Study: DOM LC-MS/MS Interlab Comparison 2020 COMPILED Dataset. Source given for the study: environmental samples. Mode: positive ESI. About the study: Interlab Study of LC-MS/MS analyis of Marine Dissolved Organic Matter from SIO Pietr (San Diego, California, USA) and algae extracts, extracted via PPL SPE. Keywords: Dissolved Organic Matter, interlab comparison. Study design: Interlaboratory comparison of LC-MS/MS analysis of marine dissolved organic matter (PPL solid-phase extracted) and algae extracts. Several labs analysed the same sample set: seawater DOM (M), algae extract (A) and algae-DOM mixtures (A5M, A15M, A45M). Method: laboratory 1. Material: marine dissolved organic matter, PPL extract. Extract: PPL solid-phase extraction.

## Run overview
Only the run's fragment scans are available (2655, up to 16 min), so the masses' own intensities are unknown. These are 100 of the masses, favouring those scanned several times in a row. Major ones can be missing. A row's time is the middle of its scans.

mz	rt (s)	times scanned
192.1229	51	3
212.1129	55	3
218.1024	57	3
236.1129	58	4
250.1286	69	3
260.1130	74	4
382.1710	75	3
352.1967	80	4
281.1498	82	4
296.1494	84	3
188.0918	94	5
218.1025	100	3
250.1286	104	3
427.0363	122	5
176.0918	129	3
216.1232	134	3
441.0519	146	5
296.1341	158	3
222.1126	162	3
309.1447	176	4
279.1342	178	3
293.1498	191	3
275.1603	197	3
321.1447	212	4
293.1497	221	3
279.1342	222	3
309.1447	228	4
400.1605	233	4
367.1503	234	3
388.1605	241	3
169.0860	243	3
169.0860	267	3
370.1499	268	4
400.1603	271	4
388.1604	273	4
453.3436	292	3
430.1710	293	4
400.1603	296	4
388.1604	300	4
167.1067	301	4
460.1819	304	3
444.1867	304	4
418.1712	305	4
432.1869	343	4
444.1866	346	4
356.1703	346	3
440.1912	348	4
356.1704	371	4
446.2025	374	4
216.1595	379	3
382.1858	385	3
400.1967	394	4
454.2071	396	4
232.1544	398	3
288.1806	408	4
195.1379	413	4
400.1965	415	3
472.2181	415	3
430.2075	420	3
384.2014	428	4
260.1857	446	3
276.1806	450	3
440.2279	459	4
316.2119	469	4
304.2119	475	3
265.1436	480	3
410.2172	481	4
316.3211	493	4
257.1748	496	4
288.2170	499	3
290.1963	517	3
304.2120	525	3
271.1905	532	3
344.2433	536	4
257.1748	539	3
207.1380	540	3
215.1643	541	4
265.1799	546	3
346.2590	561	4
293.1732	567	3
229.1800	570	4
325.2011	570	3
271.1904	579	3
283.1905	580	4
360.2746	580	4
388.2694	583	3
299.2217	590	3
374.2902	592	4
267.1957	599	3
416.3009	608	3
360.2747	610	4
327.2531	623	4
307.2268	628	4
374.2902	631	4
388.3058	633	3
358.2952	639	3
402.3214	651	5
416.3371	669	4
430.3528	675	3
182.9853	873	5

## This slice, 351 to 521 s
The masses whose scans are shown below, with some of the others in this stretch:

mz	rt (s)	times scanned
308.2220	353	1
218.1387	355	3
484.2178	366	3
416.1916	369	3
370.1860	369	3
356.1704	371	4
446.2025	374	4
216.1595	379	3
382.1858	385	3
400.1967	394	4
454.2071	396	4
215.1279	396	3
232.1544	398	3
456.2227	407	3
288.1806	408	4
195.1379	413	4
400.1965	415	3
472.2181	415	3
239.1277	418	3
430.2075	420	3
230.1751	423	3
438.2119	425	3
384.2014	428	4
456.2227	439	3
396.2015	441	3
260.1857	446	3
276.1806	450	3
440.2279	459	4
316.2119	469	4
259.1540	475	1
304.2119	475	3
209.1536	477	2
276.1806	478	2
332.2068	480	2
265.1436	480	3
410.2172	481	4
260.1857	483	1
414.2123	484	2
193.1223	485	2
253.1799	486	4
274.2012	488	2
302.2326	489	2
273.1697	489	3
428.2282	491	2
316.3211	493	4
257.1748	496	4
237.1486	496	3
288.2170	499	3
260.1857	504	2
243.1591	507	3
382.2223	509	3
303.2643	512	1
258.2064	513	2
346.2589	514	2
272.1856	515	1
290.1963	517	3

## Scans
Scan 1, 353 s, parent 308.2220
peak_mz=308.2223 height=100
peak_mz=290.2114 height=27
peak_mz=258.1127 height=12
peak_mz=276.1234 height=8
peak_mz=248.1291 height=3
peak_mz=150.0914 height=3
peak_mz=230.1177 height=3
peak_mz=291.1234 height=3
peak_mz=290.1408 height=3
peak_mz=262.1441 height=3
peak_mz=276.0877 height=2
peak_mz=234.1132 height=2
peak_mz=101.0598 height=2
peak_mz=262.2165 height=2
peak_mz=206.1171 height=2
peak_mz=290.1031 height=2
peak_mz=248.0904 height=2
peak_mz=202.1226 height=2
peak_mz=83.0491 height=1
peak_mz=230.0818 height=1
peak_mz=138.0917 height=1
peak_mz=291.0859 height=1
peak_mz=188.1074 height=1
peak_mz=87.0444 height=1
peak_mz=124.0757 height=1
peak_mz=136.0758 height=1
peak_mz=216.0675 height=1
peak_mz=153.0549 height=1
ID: Ion C18H30NO3+, likely [M+H]+ of C18H29NO3; structure open.

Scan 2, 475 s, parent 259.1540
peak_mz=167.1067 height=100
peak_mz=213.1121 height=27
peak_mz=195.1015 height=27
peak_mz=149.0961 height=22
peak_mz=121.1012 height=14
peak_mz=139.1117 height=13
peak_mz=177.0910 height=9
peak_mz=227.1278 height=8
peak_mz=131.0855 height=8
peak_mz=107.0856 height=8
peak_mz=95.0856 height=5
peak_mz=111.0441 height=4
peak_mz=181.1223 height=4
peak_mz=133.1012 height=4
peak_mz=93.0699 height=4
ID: Tentatively dimethyl 4-oxoundecanedioate, COC(=O)CCCCCCC(=O)CCC(=O)OC or a related isomer (C13H22O5, [M+H]+). Confidence 0.51.
Candidates for C13H22O5 [M+H]+, with the chance of each: dimethyl 4-oxoundecanedioate, COC(=O)CCCCCCC(=O)CCC(=O)OC: 14%; other: 86%
Annotated peaks: 95.0856 C7H11+; 107.0856 C8H11+; 111.0441 C6H7O2+; 121.1012 C9H13+; 131.0855 C10H11+; 139.1117 C9H15O+; 149.0961 C10H13O+; 167.1067 C10H15O2+; 177.0910 C11H13O2+; 181.1223 C11H17O2+; 195.1015 C11H15O3+; 213.1121 C11H17O4+; 227.1278 C12H19O4+

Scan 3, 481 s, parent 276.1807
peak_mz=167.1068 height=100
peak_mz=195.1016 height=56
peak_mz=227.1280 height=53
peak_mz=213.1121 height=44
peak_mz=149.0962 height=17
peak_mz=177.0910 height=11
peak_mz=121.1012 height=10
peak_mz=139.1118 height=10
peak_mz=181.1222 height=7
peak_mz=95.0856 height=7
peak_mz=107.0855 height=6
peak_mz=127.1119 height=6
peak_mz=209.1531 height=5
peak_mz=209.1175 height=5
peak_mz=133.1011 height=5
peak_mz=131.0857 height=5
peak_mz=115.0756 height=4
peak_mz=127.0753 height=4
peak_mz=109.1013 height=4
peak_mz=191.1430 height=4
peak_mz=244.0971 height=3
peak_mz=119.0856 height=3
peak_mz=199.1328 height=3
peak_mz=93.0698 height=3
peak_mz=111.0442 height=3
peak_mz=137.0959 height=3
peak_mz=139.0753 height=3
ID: Elutes with scan 2, and the two masses fit one molecule, C13H22O5, as [M+H]+ there and [M+NH4]+ here. That would make the ion C13H26NO5+.
Annotated peaks: 95.0856 C7H11+; 107.0855 C8H11+; 115.0756 C6H11O2+; 121.1012 C9H13+; 127.0753 C7H11O2+; 127.1119 C8H15O+; 131.0857 C10H11+; 133.1011 C10H13+; 139.1118 C9H15O+; 149.0962 C10H13O+; 167.1068 C10H15O2+; 177.0910 C11H13O2+; 181.1222 C11H17O2+; 195.1016 C11H15O3+; 209.1175 C12H17O3+; 213.1121 C11H17O4+; 227.1280 C12H19O4+

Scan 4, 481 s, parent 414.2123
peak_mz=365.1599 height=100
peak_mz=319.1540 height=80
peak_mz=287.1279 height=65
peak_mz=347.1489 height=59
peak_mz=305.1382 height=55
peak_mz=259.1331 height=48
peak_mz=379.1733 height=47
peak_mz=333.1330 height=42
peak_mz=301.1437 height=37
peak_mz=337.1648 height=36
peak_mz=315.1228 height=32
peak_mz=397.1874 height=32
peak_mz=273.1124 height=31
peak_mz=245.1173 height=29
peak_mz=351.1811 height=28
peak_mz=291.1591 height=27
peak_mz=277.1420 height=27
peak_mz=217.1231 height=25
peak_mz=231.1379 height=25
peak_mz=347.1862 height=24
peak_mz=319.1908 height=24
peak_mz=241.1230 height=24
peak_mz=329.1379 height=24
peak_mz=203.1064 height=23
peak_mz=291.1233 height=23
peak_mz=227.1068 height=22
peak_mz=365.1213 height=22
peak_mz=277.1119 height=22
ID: Ion C20H32NO8+, likely [M+NH4]+ of C20H28O8; structure open. Confidence 0.97.
Annotated peaks: 203.1064 C13H15O2+; 217.1231 C14H17O2+; 227.1068 C15H15O2+; 231.1379 C15H19O2+; 287.1279 C17H19O4+; 291.1591 C17H23O4+; 301.1437 C18H21O4+; 305.1382 C17H21O5+; 315.1228 C18H19O5+; 319.1540 C18H23O5+; 319.1908 C19H27O4+; 329.1379 C19H21O5+; 333.1330 C18H21O6+; 337.1648 C18H25O6+; 347.1489 C19H23O6+; 351.1811 C19H27O6+; 365.1599 C19H25O7+

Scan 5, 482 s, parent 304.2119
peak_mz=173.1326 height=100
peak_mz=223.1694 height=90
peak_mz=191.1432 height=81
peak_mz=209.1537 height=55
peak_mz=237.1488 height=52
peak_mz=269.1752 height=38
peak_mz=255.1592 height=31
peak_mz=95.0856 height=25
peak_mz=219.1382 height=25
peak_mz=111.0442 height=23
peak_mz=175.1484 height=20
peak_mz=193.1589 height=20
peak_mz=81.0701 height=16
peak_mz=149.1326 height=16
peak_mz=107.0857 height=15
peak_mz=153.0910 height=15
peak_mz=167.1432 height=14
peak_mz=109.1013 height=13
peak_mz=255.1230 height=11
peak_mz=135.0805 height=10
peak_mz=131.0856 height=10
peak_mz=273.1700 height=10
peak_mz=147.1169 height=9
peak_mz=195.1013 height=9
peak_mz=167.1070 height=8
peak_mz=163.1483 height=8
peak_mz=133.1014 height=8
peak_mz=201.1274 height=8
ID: Ion C15H30NO5+, likely [M+NH4]+ of C15H26O5; structure open. Confidence 0.99.
Annotated peaks: 81.0701 C6H9+; 95.0856 C7H11+; 107.0857 C8H11+; 109.1013 C8H13+; 111.0442 C6H7O2+; 131.0856 C10H11+; 133.1014 C10H13+; 135.0805 C9H11O+; 147.1169 C11H15+; 149.1326 C11H17+; 153.0910 C9H13O2+; 163.1483 C12H19+; 167.1070 C10H15O2+; 167.1432 C11H19O+; 173.1326 C13H17+; 175.1484 C13H19+; 191.1432 C13H19O+; 193.1589 C13H21O+; 201.1274 C14H17O+; 209.1537 C13H21O2+; 219.1382 C14H19O2+; 223.1694 C14H23O2+; 237.1488 C14H21O3+; 255.1592 C14H23O4+; 269.1752 C15H25O4+; 273.1700 C14H25O5+

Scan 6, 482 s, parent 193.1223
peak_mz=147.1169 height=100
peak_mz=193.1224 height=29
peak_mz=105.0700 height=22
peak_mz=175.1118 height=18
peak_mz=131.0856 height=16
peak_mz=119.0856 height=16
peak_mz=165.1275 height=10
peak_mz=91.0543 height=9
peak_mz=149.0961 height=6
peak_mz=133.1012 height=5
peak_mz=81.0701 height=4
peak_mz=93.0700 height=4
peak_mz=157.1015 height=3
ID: Ion formula C12H17O2+; adduct and structure open. Confidence 1.00.
Annotated peaks: 91.0543 C7H7+; 105.0700 C8H9+; 119.0856 C9H11+; 131.0856 C10H11+; 133.1012 C10H13+; 147.1169 C11H15+; 149.0961 C10H13O+; 165.1275 C11H17O+; 175.1118 C12H15O+; 193.1224 precursor

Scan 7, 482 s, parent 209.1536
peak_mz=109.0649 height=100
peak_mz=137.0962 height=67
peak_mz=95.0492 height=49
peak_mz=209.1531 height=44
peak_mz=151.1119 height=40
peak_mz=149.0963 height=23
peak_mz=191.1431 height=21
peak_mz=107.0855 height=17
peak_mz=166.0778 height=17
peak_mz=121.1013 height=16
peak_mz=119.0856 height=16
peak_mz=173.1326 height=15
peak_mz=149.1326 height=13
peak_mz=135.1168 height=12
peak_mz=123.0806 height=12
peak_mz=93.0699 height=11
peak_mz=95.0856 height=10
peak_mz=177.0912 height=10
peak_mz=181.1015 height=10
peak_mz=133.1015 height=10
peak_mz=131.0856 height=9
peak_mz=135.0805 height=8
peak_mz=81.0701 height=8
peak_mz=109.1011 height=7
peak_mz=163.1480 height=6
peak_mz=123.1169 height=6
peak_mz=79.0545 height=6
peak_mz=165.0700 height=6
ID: Ion formula C13H21O2+; adduct and structure open. Possibly formed in the source. Confidence 1.00.
Annotated peaks: 79.0545 C6H7+; 81.0701 C6H9+; 93.0699 C7H9+; 95.0492 C6H7O+; 95.0856 C7H11+; 107.0855 C8H11+; 109.0649 C7H9O+; 109.1011 C8H13+; 119.0856 C9H11+; 121.1013 C9H13+; 123.0806 C8H11O+; 123.1169 C9H15+; 131.0856 C10H11+; 133.1015 C10H13+; 135.0805 C9H11O+; 135.1168 C10H15+; 137.0962 C9H13O+; 149.0963 C10H13O+; 149.1326 C11H17+; 151.1119 C10H15O+; 163.1480 C12H19+; 173.1326 C13H17+; 191.1431 C13H19O+; 209.1531 precursor

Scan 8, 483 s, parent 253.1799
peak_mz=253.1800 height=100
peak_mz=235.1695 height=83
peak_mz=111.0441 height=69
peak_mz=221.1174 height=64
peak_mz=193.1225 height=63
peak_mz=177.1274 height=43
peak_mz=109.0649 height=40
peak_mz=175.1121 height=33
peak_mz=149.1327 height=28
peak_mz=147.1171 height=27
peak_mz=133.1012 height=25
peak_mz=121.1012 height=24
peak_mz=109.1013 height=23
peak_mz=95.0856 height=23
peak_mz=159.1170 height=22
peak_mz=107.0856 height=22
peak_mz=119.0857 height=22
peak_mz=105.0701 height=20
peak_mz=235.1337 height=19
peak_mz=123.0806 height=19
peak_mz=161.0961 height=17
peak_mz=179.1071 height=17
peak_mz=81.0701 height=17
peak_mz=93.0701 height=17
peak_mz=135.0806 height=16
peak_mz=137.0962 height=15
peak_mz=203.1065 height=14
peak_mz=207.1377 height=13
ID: Ion formula C15H25O3+; adduct and structure open. Confidence 1.00.
Annotated peaks: 81.0701 C6H9+; 93.0701 C7H9+; 95.0856 C7H11+; 105.0701 C8H9+; 107.0856 C8H11+; 109.0649 C7H9O+; 109.1013 C8H13+; 111.0441 C6H7O2+; 119.0857 C9H11+; 121.1012 C9H13+; 123.0806 C8H11O+; 133.1012 C10H13+; 135.0806 C9H11O+; 137.0962 C9H13O+; 147.1171 C11H15+; 149.1327 C11H17+; 159.1170 C12H15+; 175.1121 C12H15O+; 177.1274 C12H17O+; 179.1071 C11H15O2+; 193.1225 C12H17O2+; 207.1377 C13H19O2+; 235.1695 C15H23O2+; 253.1800 precursor

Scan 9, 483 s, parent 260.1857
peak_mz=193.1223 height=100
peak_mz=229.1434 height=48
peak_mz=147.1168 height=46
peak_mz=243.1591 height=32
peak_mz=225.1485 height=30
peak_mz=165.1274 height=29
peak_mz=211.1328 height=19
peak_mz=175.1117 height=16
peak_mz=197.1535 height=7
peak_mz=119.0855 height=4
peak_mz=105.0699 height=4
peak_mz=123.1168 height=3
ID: Ion formula C13H26NO4+; adduct and structure open. Confidence 1.00.
Annotated peaks: 105.0699 C8H9+; 119.0855 C9H11+; 147.1168 C11H15+; 165.1274 C11H17O+; 175.1117 C12H15O+; 193.1223 C12H17O2+; 197.1535 C12H21O2+; 211.1328 C12H19O3+; 225.1485 C13H21O3+; 229.1434 C12H21O4+; 243.1591 C13H23O4+

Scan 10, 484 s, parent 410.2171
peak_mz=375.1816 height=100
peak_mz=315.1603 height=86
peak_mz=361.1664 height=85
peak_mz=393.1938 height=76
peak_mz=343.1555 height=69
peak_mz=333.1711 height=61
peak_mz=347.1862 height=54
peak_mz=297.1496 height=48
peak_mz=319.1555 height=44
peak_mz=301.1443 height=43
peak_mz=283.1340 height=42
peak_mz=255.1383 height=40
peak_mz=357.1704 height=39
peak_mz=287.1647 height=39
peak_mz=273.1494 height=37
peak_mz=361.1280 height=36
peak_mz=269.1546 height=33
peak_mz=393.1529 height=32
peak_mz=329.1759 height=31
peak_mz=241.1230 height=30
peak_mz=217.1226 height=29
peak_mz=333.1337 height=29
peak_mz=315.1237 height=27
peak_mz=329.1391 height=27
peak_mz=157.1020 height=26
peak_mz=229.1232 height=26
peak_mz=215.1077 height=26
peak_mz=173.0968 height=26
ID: Ion C21H32NO7+, likely [M+NH4]+ of C21H28O7; structure open. Confidence 0.96.
Annotated peaks: 157.1020 C12H13+; 173.0968 C12H13O+; 215.1077 C14H15O2+; 217.1226 C14H17O2+; 229.1232 C15H17O2+; 269.1546 C18H21O2+; 273.1494 C17H21O3+; 283.1340 C18H19O3+; 287.1647 C18H23O3+; 297.1496 C19H21O3+; 301.1443 C18H21O4+; 315.1237 C18H19O5+; 315.1603 C19H23O4+; 329.1391 C19H21O5+; 329.1759 C20H25O4+; 333.1337 C18H21O6+; 347.1862 C20H27O5+; 357.1704 C21H25O5+; 375.1816 C21H27O6+

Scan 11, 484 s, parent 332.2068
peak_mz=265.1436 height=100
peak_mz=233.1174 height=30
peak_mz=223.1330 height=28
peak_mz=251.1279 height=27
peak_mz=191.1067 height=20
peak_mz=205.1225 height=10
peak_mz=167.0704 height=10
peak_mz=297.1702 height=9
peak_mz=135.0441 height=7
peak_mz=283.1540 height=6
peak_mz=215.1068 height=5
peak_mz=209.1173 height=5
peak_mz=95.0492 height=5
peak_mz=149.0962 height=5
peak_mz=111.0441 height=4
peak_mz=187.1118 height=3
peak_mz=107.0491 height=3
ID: Ion C16H30NO6+, likely [M+NH4]+ of C16H26O6; structure open. Confidence 1.00.
Annotated peaks: 95.0492 C6H7O+; 135.0441 C8H7O2+; 149.0962 C10H13O+; 167.0704 C9H11O3+; 205.1225 C13H17O2+; 215.1068 C14H15O2+; 223.1330 C13H19O3+; 233.1174 C14H17O3+; 251.1279 C14H19O4+; 265.1436 C15H21O4+; 283.1540 C15H23O5+; 297.1702 C16H25O5+

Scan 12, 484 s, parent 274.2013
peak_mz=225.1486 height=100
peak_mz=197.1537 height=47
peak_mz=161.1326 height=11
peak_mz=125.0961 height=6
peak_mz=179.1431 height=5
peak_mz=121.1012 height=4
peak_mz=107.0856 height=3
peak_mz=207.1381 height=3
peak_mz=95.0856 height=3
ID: Ion formula C14H28NO4+; adduct and structure open. Confidence 1.00.
Annotated peaks: 121.1012 C9H13+; 125.0961 C8H13O+; 161.1326 C12H17+; 179.1431 C12H19O+; 197.1537 C12H21O2+; 225.1486 C13H21O3+

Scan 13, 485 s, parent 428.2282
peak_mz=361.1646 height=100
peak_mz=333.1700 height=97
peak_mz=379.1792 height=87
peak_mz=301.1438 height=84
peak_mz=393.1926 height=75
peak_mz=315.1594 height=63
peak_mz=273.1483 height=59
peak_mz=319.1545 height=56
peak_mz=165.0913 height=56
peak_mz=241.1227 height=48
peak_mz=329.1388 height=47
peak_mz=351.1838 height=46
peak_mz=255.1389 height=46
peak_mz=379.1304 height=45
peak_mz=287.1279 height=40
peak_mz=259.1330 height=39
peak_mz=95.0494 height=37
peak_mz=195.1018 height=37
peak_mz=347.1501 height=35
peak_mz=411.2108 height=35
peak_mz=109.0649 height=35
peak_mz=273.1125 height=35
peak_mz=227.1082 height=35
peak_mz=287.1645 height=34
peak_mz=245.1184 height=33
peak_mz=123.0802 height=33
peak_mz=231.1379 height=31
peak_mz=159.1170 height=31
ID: Ion C21H34NO8+, likely [M+NH4]+ of C21H30O8; structure open. Confidence 0.93.
Annotated peaks: 95.0494 C6H7O+; 109.0649 C7H9O+; 123.0802 C8H11O+; 159.1170 C12H15+; 165.0913 C10H13O2+; 195.1018 C11H15O3+; 231.1379 C15H19O2+; 287.1645 C18H23O3+; 301.1438 C18H21O4+; 315.1594 C19H23O4+; 319.1545 C18H23O5+; 329.1388 C19H21O5+; 333.1700 C19H25O5+; 347.1501 C19H23O6+; 361.1646 C20H25O6+

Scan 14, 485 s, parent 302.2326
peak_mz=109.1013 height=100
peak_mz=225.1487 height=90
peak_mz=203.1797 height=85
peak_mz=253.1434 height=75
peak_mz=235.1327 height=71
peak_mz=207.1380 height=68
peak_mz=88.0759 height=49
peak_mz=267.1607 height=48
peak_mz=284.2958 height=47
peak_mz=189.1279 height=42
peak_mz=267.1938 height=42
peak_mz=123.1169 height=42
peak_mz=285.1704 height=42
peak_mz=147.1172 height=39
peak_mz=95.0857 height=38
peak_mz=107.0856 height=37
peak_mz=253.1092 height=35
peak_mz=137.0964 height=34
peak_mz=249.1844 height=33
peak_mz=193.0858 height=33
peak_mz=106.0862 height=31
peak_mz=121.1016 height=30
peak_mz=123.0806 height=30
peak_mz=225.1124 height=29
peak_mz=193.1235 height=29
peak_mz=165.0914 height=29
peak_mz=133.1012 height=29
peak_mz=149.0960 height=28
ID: Ion formula C16H32NO4+; adduct and structure open. Confidence 1.00.
Annotated peaks: 95.0857 C7H11+; 107.0856 C8H11+; 109.1013 C8H13+; 121.1016 C9H13+; 123.0806 C8H11O+; 123.1169 C9H15+; 133.1012 C10H13+; 137.0964 C9H13O+; 147.1172 C11H15+; 149.0960 C10H13O+; 165.0914 C10H13O2+; 189.1279 C13H17O+; 203.1797 C15H23+; 207.1380 C13H19O2+; 225.1487 C13H21O3+; 249.1844 C16H25O2+

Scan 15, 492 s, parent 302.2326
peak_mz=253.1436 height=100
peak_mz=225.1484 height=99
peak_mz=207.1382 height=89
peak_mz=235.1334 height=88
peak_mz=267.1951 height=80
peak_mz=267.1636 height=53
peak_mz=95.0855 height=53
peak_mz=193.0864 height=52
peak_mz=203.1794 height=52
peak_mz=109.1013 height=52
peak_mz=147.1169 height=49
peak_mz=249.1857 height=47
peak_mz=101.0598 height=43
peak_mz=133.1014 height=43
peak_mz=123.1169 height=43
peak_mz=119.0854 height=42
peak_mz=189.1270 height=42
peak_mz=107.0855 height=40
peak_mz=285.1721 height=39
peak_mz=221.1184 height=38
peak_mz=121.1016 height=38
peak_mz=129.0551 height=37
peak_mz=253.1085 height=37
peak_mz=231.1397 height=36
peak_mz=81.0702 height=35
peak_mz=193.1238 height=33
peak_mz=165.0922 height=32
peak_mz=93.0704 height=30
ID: Ion formula C16H32NO4+; adduct and structure open. Confidence 1.00.
Annotated peaks: 81.0702 C6H9+; 93.0704 C7H9+; 95.0855 C7H11+; 101.0598 C5H9O2+; 107.0855 C8H11+; 109.1013 C8H13+; 119.0854 C9H11+; 121.1016 C9H13+; 123.1169 C9H15+; 129.0551 C6H9O3+; 133.1014 C10H13+; 147.1169 C11H15+; 189.1270 C13H17O+; 203.1794 C15H23+; 207.1382 C13H19O2+; 225.1484 C13H21O3+; 249.1857 C16H25O2+; 267.1951 C16H27O3+

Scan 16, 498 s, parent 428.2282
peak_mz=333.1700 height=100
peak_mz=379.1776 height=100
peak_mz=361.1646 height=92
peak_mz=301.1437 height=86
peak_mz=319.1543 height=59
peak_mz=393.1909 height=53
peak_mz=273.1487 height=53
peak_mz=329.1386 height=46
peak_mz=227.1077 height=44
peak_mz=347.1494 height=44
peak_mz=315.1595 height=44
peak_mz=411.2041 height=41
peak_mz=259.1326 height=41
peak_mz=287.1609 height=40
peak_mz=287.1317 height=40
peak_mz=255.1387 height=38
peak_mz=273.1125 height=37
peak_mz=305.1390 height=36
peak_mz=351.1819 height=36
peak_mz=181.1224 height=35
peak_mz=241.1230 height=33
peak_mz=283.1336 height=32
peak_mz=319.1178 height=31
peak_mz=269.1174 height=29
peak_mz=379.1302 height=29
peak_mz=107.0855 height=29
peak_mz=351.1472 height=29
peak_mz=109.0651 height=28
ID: Ion C21H34NO8+, likely [M+NH4]+ of C21H30O8; structure open. Confidence 0.97.
Annotated peaks: 107.0855 C8H11+; 109.0651 C7H9O+; 181.1224 C11H17O2+; 227.1077 C15H15O2+; 283.1336 C18H19O3+; 301.1437 C18H21O4+; 315.1595 C19H23O4+; 319.1543 C18H23O5+; 329.1386 C19H21O5+; 333.1700 C19H25O5+; 347.1494 C19H23O6+; 361.1646 C20H25O6+; 393.1909 C21H29O7+

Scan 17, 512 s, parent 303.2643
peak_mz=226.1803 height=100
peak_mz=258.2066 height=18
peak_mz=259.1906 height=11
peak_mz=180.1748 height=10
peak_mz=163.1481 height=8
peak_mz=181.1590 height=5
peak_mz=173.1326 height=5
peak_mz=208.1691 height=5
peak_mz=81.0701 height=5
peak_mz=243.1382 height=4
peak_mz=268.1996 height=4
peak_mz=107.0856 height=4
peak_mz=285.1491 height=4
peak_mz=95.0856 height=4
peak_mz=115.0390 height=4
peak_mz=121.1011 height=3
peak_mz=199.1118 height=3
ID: Best ion formula, uncertain: C16H35N2O3+. Confidence 0.60.
Annotated peaks: 81.0701 C6H9+; 163.1481 C12H19+; 208.1691 C13H22NO+; 226.1803 C13H24NO2+; 258.2066 C14H28NO3+

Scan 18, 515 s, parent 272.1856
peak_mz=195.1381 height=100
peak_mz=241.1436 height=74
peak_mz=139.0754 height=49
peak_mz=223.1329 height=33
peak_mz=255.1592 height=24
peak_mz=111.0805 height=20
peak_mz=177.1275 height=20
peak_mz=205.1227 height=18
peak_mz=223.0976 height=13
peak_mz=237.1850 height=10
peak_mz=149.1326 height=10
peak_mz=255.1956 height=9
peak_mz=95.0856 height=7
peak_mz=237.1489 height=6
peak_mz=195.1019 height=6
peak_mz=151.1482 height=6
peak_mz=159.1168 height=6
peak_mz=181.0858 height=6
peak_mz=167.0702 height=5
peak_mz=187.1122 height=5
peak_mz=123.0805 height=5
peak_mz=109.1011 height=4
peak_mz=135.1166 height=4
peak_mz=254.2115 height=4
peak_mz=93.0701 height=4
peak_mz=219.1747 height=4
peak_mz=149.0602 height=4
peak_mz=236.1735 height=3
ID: Ion formula C14H26NO4+; adduct and structure open. Confidence 1.00.
Annotated peaks: 95.0856 C7H11+; 109.1011 C8H13+; 111.0805 C7H11O+; 123.0805 C8H11O+; 135.1166 C10H15+; 139.0754 C8H11O2+; 149.1326 C11H17+; 151.1482 C11H19+; 159.1168 C12H15+; 177.1275 C12H17O+; 187.1122 C13H15O+; 195.1019 C11H15O3+; 195.1381 C12H19O2+; 205.1227 C13H17O2+; 223.1329 C13H19O3+; 237.1489 C14H21O3+; 241.1436 C13H21O4+; 255.1592 C14H23O4+

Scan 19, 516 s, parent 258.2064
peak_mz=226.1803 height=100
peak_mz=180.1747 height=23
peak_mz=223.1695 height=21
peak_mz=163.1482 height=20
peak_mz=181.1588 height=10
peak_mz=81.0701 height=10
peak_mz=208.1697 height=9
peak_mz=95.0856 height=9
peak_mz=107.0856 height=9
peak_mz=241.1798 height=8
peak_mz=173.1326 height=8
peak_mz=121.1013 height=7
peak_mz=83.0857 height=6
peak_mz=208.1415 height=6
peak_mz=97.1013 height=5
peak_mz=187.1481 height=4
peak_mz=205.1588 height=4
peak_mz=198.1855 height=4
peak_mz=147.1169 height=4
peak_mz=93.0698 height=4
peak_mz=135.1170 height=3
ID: Ion formula C14H28NO3+; adduct and structure open. Confidence 1.00.
Annotated peaks: 81.0701 C6H9+; 83.0857 C6H11+; 95.0856 C7H11+; 97.1013 C7H13+; 107.0856 C8H11+; 121.1013 C9H13+; 163.1482 C12H19+; 173.1326 C13H17+; 180.1747 C12H22N+; 181.1588 C12H21O+; 187.1481 C14H19+; 205.1588 C14H21O+; 208.1697 C13H22NO+; 223.1695 C14H23O2+; 226.1803 C13H24NO2+; 241.1798 C14H25O3+

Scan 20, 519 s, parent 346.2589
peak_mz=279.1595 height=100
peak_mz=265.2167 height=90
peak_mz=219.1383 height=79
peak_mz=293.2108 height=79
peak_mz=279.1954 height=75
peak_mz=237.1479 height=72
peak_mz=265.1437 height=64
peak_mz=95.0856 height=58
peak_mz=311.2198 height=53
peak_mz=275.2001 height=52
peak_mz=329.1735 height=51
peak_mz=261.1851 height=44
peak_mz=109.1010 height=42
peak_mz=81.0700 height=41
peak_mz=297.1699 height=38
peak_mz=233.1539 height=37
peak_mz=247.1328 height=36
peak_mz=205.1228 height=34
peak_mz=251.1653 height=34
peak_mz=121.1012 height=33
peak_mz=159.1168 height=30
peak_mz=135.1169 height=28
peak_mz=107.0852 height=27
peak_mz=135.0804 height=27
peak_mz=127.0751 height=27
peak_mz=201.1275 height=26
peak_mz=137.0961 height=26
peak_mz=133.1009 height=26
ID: Ion C18H36NO5+, likely [M+NH4]+ of C18H32O5; structure open. Confidence 0.94.
Annotated peaks: 81.0700 C6H9+; 95.0856 C7H11+; 107.0852 C8H11+; 109.1010 C8H13+; 121.1012 C9H13+; 127.0751 C7H11O2+; 133.1009 C10H13+; 135.0804 C9H11O+; 135.1169 C10H15+; 137.0961 C9H13O+; 159.1168 C12H15+; 233.1539 C15H21O2+; 251.1653 C15H23O3+; 261.1851 C17H25O2+; 265.2167 C17H29O2+; 275.2001 C18H27O2+; 279.1954 C17H27O3+; 293.2108 C18H29O3+

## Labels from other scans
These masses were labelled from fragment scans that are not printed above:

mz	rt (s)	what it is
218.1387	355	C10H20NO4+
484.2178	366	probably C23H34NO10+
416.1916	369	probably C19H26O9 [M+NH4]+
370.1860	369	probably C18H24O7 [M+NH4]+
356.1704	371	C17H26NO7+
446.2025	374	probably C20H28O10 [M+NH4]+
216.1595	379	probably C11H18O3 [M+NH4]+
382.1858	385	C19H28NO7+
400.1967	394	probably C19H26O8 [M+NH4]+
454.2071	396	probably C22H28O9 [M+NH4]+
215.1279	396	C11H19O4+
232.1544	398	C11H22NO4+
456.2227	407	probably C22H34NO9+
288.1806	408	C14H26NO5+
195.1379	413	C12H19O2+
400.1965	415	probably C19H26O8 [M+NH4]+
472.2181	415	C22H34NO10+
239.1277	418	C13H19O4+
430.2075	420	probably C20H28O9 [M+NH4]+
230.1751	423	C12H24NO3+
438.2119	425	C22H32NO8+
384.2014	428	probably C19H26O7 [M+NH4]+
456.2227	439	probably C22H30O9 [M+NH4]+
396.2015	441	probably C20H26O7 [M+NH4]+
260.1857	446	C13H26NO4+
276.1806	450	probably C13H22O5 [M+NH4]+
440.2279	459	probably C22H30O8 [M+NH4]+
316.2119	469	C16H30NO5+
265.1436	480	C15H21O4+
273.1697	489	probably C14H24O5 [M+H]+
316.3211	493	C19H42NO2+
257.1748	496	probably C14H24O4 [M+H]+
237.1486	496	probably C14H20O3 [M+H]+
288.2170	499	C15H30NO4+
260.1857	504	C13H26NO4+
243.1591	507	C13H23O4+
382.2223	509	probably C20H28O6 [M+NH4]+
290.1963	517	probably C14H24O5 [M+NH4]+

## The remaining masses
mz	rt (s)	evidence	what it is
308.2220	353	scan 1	probably C18H29NO3 [M+H]+
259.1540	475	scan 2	tentatively dimethyl 4-oxoundecanedioate or an isomer, C13H22O5 [M+H]+
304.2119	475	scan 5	probably C15H26O5 [M+NH4]+
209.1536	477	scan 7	C13H21O2+
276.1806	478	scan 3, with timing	probably [M+NH4]+ of the molecule that gives 259.1540 (tentatively dimethyl 4-oxoundecanedioate or an isomer)
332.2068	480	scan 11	probably C16H26O6 [M+NH4]+
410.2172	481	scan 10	probably C21H28O7 [M+NH4]+
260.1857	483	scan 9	C13H26NO4+
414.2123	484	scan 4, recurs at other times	probably C20H28O8 [M+NH4]+ (perhaps background, or a peak's tail)
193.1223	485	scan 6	C12H17O2+
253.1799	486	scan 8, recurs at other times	C15H25O3+ (perhaps background, or a peak's tail)
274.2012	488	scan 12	C14H28NO4+
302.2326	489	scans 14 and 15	C16H32NO4+
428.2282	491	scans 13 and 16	probably C21H30O8 [M+NH4]+
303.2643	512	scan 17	tentatively C16H35N2O3+
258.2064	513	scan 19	C14H28NO3+
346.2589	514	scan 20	probably C18H32O5 [M+NH4]+
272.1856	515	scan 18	C14H26NO4+

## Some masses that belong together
- At 475 s, 2 masses probably come from one molecule, tentatively dimethyl 4-oxoundecanedioate or an isomer (C13H22O5): 259.1540 [M+H]+ and 276.1806 [M+NH4]+.